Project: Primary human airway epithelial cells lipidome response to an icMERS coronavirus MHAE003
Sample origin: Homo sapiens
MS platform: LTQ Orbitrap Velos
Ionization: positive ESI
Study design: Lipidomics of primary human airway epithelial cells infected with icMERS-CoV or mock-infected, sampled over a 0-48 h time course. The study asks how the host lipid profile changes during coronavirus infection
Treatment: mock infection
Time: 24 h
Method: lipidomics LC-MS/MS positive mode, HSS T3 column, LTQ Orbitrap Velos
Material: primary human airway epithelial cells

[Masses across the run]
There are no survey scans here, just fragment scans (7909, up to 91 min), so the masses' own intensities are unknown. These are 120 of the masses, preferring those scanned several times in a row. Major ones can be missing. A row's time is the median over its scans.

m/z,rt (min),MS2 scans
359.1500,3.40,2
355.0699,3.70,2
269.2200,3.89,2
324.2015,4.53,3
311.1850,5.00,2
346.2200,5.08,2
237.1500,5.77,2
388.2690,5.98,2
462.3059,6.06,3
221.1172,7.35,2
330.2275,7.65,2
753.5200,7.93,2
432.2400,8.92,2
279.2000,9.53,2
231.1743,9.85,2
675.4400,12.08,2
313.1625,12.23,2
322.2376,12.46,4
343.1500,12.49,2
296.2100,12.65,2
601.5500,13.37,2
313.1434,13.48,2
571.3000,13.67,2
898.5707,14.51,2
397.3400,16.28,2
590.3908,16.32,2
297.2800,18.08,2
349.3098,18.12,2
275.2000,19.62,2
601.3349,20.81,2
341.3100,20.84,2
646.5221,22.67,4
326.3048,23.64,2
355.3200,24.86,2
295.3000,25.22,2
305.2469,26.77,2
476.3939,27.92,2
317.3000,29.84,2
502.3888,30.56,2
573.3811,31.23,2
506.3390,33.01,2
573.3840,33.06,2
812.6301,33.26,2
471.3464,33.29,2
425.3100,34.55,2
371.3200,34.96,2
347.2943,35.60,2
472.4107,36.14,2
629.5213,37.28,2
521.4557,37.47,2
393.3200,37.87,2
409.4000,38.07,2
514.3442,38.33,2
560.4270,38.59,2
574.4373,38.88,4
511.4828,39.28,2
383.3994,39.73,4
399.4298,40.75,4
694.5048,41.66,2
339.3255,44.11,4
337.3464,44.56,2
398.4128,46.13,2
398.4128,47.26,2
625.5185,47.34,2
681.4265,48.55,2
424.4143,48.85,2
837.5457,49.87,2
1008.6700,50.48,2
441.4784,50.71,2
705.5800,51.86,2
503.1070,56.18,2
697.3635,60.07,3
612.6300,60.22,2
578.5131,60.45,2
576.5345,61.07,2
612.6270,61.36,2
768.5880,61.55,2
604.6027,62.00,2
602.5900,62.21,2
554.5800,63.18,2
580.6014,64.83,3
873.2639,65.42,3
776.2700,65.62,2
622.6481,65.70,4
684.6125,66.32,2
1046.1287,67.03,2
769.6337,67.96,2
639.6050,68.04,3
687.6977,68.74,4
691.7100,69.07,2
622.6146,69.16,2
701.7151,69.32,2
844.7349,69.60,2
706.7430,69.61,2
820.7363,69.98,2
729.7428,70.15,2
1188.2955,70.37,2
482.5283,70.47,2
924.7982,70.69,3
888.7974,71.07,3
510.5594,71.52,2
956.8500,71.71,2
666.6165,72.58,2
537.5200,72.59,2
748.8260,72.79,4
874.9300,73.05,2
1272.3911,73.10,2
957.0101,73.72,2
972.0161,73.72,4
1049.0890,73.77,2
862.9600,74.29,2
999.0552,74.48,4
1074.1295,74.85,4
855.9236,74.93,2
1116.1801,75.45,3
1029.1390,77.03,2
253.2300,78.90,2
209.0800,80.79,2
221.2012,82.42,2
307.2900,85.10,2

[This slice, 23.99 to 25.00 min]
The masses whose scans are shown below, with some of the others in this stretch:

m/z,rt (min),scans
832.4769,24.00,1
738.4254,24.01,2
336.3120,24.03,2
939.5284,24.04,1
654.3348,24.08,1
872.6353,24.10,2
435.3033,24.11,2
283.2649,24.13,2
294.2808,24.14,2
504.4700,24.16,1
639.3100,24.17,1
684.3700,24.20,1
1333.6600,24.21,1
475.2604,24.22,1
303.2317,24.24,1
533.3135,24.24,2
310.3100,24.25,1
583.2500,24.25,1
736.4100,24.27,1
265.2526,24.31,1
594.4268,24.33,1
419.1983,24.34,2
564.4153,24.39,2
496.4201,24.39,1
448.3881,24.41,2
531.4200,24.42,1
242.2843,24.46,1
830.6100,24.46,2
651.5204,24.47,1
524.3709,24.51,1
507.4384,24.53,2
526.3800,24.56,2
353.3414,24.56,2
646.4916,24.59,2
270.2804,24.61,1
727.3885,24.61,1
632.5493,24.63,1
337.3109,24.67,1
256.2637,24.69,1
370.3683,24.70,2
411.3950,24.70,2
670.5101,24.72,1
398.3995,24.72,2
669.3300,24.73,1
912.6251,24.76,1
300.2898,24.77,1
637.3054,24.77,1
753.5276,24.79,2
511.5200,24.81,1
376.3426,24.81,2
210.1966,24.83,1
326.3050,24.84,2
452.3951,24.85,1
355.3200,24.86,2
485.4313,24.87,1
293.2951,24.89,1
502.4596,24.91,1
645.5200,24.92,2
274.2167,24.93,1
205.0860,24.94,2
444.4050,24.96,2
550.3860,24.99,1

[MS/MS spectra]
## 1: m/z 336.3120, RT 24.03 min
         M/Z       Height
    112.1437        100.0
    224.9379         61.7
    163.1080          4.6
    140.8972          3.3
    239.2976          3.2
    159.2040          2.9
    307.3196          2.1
Composition C19H38N5+; not identified further. This scan alone may not settle the call. Some main peaks are unassigned, so the spectrum may be mixed.

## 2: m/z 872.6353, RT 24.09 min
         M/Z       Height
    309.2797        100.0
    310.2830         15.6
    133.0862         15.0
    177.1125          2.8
C44H90NO15+; most likely C44H86O15 as [M+NH4]+. No structure assigned.
Peaks: 133.0862 C6H13O3+; 309.2797 C20H37O2+
Possible structures for C44H86O15 [M+NH4]+ (probability): 20% CCCCCCCCC=CCCCCCCCC(=O)OCCOCCOCCOCCOCCOCCOCCOCCOCCOCCOCCOCCOCCO (in silico); 80% none of these

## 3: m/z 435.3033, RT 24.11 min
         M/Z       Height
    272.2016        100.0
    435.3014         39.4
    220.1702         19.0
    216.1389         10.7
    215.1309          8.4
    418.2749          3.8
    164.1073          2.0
C28H39N2O2+; most likely C28H38N2O2 as [M+H]+. No structure assigned.
Peaks: 216.1389 C14H18NO+; 220.1702 C14H22NO+; 272.2016 C18H26NO+; 435.3014 C28H39N2O2+ (precursor)

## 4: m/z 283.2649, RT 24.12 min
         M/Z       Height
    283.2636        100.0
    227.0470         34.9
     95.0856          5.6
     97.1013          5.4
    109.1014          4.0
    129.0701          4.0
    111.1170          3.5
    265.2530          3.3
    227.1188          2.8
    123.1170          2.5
C18H35O2+; most likely C18H34O2 as [M+H]+. No structure assigned.

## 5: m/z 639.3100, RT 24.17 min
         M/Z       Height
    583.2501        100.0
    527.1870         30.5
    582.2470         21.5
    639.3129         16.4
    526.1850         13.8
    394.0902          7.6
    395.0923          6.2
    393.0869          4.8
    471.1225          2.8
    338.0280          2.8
Precursor loses C4H8 to 583.2501.

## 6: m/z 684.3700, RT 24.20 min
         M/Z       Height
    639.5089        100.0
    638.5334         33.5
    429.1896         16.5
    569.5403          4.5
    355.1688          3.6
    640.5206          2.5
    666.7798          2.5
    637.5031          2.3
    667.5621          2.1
Likely siloxane background ion. This scan alone may not settle the call.

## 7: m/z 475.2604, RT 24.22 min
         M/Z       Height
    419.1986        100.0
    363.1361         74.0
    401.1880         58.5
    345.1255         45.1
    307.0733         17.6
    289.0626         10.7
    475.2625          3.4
Precursor loses C4H8 to 419.1986. Formula candidates: C27H40O5P+ 0.47; C26H39N2O4S+ 0.16; C29H35N2O4+ 0.11.

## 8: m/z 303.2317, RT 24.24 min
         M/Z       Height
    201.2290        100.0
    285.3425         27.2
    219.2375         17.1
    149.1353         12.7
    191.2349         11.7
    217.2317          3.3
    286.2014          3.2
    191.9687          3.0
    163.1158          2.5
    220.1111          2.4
Ion formula probably C20H31O2+. This scan alone may not settle the call. Some main peaks are unassigned, so the spectrum may be mixed.

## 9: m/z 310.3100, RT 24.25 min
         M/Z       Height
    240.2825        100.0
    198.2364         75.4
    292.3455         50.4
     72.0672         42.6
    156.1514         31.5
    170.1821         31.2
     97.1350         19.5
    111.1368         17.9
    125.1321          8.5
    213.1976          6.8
Composition C20H40NO+; not identified further. Some main peaks are unassigned, so the spectrum may be mixed.

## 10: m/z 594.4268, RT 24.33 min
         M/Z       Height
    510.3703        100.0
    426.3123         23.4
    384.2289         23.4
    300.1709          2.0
Formula candidates: C34H61NO5P+ 0.25.

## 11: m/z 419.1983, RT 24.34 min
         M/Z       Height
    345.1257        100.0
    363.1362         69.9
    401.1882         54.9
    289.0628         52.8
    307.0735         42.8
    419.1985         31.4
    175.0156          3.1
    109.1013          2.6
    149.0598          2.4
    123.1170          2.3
Ion formula probably C23H32O5P+.
Peaks: 289.0628 C15H14O4P+; 307.0735 C15H16O5P+; 345.1257 C19H22O4P+; 363.1362 C19H24O5P+; 401.1882 C23H30O4P+; 419.1985 C23H32O5P+ (precursor)

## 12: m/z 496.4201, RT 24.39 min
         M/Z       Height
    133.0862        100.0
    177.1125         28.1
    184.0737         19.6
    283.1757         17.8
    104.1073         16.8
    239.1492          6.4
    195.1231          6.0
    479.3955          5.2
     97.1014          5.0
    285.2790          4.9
[M+NH4]+ of C26H54O7; a weak lead is 3,6,9,12,15,18-Hexaoxadotriacontan-1-ol, CCCCCCCCCCCCCCOCCOCCOCCOCCOCCOCCO or something close to it. Class: Organooxygen compounds.
Peaks: 97.1014 C7H13+; 195.1231 C8H19O5+; 239.1492 C10H23O6+; 283.1757 C12H27O7+; 479.3955 C26H55O7+
Possible structures for C26H54O7 [M+NH4]+ (probability): 41% 3,6,9,12,15,18-Hexaoxadotriacontan-1-ol, CCCCCCCCCCCCCCOCCOCCOCCOCCOCCOCCO; 7% CCCCCCCCCCCCC(C)OCCOCCOCCOCCOCCOCCO (in silico); 52% none of these

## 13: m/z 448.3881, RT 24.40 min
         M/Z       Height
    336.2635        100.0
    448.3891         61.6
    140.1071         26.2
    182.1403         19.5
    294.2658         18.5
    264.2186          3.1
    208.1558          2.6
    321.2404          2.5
Formula candidates: C27H50N3O2+ 0.49.

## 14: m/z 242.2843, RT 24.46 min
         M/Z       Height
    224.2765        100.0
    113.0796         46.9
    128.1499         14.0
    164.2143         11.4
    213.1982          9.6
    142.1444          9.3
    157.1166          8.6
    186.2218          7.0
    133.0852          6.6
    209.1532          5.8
Composition C16H36N+; not identified further.

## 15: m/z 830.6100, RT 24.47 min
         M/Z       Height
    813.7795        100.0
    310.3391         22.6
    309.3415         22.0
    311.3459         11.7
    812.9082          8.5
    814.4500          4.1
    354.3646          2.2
Ion formula probably C42H86NO14+. What was isolated is the M+2 isotope of that ion.

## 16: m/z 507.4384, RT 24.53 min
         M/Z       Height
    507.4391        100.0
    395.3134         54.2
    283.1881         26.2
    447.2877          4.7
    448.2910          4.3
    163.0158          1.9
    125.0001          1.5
Formula candidates: C30H60NaO4+ 0.09.

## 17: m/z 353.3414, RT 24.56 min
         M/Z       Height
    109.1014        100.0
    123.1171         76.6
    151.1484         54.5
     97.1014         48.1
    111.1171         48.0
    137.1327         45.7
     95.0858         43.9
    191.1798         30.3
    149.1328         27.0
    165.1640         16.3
C23H45O2+; most likely C23H44O2 as [M+H]+. No structure assigned.
Peaks: 95.0858 C7H11+; 97.1014 C7H13+; 109.1014 C8H13+; 111.1171 C8H15+; 123.1171 C9H15+; 137.1327 C10H17+; 149.1328 C11H17+; 151.1484 C11H19+; 165.1640 C12H21+; 191.1798 C14H23+

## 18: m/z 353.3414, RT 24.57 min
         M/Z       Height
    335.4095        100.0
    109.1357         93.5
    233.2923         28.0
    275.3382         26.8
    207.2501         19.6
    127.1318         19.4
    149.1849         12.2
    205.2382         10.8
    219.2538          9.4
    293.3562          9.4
Composition C23H45O2+; not identified further. This scan alone may not settle the call. Some main peaks are unassigned, so the spectrum may be mixed.

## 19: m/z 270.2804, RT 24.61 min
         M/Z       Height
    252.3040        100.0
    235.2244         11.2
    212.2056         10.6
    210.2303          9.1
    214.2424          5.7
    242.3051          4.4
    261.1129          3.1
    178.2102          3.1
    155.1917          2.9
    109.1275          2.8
Ion formula probably C17H36NO+. This scan alone may not settle the call. Some main peaks are unassigned, so the spectrum may be mixed.

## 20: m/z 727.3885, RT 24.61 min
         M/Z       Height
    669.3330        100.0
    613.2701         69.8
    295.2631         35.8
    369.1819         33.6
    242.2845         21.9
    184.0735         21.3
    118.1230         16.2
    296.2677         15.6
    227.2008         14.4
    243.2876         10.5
Small ions: 118.1230 C6H16NO+.

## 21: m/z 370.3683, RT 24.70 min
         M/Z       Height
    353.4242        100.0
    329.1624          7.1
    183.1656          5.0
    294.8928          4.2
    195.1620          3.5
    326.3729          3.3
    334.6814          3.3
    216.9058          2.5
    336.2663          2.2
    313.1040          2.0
Ion formula probably C23H48NO2+. This scan alone may not settle the call. Some main peaks are unassigned, so the spectrum may be mixed.

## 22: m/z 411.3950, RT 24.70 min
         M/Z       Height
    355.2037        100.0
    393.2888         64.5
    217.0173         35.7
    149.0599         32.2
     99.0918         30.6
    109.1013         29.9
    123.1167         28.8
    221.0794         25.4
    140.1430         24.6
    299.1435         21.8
Small ions: 140.1430 C9H18N+, 123.1167 C9H15+, 109.1013 C8H13+, 99.0918 C5H11N2+.

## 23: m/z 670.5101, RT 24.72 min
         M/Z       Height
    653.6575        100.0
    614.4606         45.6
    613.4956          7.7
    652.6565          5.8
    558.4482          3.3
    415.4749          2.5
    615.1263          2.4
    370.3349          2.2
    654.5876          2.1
Likely inorganic or metal-containing ion. This scan alone may not settle the call.

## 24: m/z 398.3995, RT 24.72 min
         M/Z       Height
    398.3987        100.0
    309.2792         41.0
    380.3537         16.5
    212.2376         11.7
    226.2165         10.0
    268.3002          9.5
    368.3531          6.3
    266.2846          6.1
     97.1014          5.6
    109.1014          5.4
Ion formula probably C25H52NO2+. This scan alone may not settle the call.
Peaks: 97.1014 C7H13+; 109.1014 C8H13+; 212.2376 C14H30N+; 226.2165 C14H28NO+; 266.2846 C18H36N+; 268.3002 C18H38N+; 368.3531 C23H46NO2+; 398.3987 C25H52NO2+ (precursor)

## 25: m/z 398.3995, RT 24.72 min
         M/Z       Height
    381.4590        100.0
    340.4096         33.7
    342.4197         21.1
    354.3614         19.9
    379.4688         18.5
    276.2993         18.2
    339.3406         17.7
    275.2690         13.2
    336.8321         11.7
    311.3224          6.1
Ion formula probably C25H52NO2+. This scan alone may not settle the call. Some main peaks are unassigned, so the spectrum may be mixed.

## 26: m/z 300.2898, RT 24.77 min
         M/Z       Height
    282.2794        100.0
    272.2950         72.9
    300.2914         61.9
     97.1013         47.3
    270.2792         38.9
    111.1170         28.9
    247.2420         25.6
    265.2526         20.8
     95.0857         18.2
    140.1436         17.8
C18H38NO2+; most likely C18H37NO2 as [M+H]+. No structure assigned.
Peaks: 95.0857 C7H11+; 97.1013 C7H13+; 111.1170 C8H15+; 140.1436 C9H18N+; 247.2420 C18H31+; 265.2526 C18H33O+; 270.2792 C17H36NO+; 272.2950 C17H38NO+; 282.2794 C18H36NO+; 300.2914 C18H38NO2+ (precursor)

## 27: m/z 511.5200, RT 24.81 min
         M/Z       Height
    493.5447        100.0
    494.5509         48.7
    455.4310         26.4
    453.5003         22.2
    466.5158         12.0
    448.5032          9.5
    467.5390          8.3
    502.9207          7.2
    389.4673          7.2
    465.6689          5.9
Ion formula probably C32H67N2O2+. This scan alone may not settle the call. Some main peaks are unassigned, so the spectrum may be mixed.

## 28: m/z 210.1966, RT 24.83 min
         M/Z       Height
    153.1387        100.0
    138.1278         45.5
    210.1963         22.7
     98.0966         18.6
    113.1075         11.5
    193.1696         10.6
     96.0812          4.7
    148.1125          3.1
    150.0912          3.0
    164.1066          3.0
C12H24N3+; most likely C12H23N3 as [M+H]+. No structure assigned.
Peaks: 96.0812 C6H10N+; 98.0966 C6H12N+; 113.1075 C6H13N2+; 138.1278 C9H16N+; 153.1387 C9H17N2+; 193.1696 C12H21N2+; 210.1963 C12H24N3+ (precursor)

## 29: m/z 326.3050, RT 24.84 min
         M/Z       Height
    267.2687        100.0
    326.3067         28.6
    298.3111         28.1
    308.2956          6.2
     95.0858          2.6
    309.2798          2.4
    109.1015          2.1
C20H40NO2+; most likely C20H39NO2 as [M+H]+. No structure assigned.
Peaks: 267.2687 C18H35O+; 298.3111 C19H40NO+; 308.2956 C20H38NO+; 326.3067 C20H40NO2+ (precursor)
Possible structures for C20H39NO2 [M+H]+ (probability): 20% N-(2-oxoethyl)octadecanamide, CCCCCCCCCCCCCCCCCC(=O)NCC=O; 80% none of these

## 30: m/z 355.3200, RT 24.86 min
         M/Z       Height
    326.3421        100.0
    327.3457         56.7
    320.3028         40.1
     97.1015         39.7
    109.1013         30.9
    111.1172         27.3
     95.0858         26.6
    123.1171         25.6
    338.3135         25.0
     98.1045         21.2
Ion formula probably C22H43O3+. This scan alone may not settle the call.

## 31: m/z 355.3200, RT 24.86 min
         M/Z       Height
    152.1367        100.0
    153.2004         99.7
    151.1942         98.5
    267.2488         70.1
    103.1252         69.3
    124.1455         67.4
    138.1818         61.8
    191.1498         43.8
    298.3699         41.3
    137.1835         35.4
Ion formula probably C22H43O3+. This scan alone may not settle the call. Some main peaks are unassigned, so the spectrum may be mixed.

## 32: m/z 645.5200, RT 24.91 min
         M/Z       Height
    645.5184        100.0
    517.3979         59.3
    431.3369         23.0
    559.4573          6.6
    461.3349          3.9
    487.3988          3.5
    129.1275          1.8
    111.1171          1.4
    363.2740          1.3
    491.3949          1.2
Likely inorganic or metal-containing ion. This scan alone may not settle the call.

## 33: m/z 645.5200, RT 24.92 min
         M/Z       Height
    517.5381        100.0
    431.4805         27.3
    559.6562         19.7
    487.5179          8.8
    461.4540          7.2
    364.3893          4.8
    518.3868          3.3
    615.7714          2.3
Likely inorganic or metal-containing ion. This scan alone may not settle the call.

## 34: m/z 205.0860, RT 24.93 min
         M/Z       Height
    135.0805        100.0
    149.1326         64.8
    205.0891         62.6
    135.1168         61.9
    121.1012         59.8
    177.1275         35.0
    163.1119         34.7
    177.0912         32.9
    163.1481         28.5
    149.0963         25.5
Composition C12H13O3+; not identified further.

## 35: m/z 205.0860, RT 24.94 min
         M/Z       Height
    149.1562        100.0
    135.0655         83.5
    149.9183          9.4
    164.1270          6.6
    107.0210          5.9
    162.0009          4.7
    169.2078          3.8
Composition C12H13O3+; not identified further. This scan alone may not settle the call. Some main peaks are unassigned, so the spectrum may be mixed.

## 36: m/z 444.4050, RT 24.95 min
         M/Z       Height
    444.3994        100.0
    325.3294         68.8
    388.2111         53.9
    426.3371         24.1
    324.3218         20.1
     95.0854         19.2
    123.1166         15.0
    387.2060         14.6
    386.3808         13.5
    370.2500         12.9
Ion formula probably C26H54NO4+. This scan alone may not settle the call.

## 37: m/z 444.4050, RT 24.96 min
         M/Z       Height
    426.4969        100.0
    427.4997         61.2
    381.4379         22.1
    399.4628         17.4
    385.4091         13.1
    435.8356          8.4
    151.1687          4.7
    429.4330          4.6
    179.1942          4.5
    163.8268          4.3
Ion formula probably C26H54NO4+. This scan alone may not settle the call. Some main peaks are unassigned, so the spectrum may be mixed.

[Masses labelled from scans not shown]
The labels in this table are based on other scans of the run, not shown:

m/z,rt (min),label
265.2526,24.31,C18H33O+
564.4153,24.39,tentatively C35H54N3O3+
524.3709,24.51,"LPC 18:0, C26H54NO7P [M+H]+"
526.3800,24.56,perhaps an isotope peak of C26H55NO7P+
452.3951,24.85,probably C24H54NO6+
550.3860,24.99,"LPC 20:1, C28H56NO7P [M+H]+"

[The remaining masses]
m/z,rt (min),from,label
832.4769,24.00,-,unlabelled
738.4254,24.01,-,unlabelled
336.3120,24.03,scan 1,probably C19H38N5+ (the spectrum may be mixed)
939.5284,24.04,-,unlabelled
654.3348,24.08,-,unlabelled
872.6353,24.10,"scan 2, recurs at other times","probably C44H86O15 [M+NH4]+ (perhaps background, or a peak's tail)"
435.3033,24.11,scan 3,probably C28H38N2O2 [M+H]+
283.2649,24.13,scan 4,probably C18H34O2 [M+H]+
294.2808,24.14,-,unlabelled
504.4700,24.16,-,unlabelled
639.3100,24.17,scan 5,unlabelled
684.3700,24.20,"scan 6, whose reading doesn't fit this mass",unlabelled
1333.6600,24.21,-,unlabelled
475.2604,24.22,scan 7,unlabelled
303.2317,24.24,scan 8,tentatively C20H31O2+ (the spectrum may be mixed)
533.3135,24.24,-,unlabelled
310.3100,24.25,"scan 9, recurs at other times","probably C20H40NO+ (the spectrum may be mixed) (perhaps background, or a peak's tail)"
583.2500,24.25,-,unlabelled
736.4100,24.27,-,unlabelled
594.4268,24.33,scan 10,unlabelled
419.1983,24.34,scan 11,tentatively C23H32O5P+
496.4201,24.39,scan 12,"tentatively 3,6,9,12,15,18-Hexaoxadotriacontan-1-ol or an isomer, C26H54O7 [M+NH4]+, usually a lab contaminant"
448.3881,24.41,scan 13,unlabelled
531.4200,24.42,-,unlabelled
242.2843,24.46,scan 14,probably C16H36N+
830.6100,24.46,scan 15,perhaps an isotope peak of C42H86NO14+
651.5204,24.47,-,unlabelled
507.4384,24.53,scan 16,unlabelled
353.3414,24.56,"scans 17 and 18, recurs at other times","probably C23H44O2 [M+H]+ (perhaps background, or a peak's tail)"
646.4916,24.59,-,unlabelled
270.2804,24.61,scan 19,tentatively C17H36NO+ (the spectrum may be mixed)
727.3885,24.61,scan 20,unlabelled
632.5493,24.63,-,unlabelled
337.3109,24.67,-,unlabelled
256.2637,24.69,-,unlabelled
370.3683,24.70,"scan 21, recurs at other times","tentatively C23H48NO2+ (the spectrum may be mixed) (perhaps background, or a peak's tail)"
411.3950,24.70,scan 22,unlabelled
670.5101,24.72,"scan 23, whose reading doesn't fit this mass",unlabelled
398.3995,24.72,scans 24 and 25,tentatively C25H52NO2+
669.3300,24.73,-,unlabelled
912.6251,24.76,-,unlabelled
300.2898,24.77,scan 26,probably C18H37NO2 [M+H]+
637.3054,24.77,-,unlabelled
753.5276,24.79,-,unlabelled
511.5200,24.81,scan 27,tentatively C32H67N2O2+ (the spectrum may be mixed)
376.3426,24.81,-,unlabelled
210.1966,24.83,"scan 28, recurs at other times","probably C12H23N3 [M+H]+ (perhaps background, or a peak's tail)"
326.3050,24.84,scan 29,probably C20H39NO2 [M+H]+
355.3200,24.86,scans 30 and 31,tentatively C22H43O3+
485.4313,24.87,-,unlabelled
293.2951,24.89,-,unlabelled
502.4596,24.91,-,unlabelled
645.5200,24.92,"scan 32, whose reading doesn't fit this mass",unlabelled
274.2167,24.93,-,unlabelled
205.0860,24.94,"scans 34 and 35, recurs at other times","probably C12H13O3+ (perhaps background, or a peak's tail)"
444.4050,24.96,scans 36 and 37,tentatively C26H54NO4+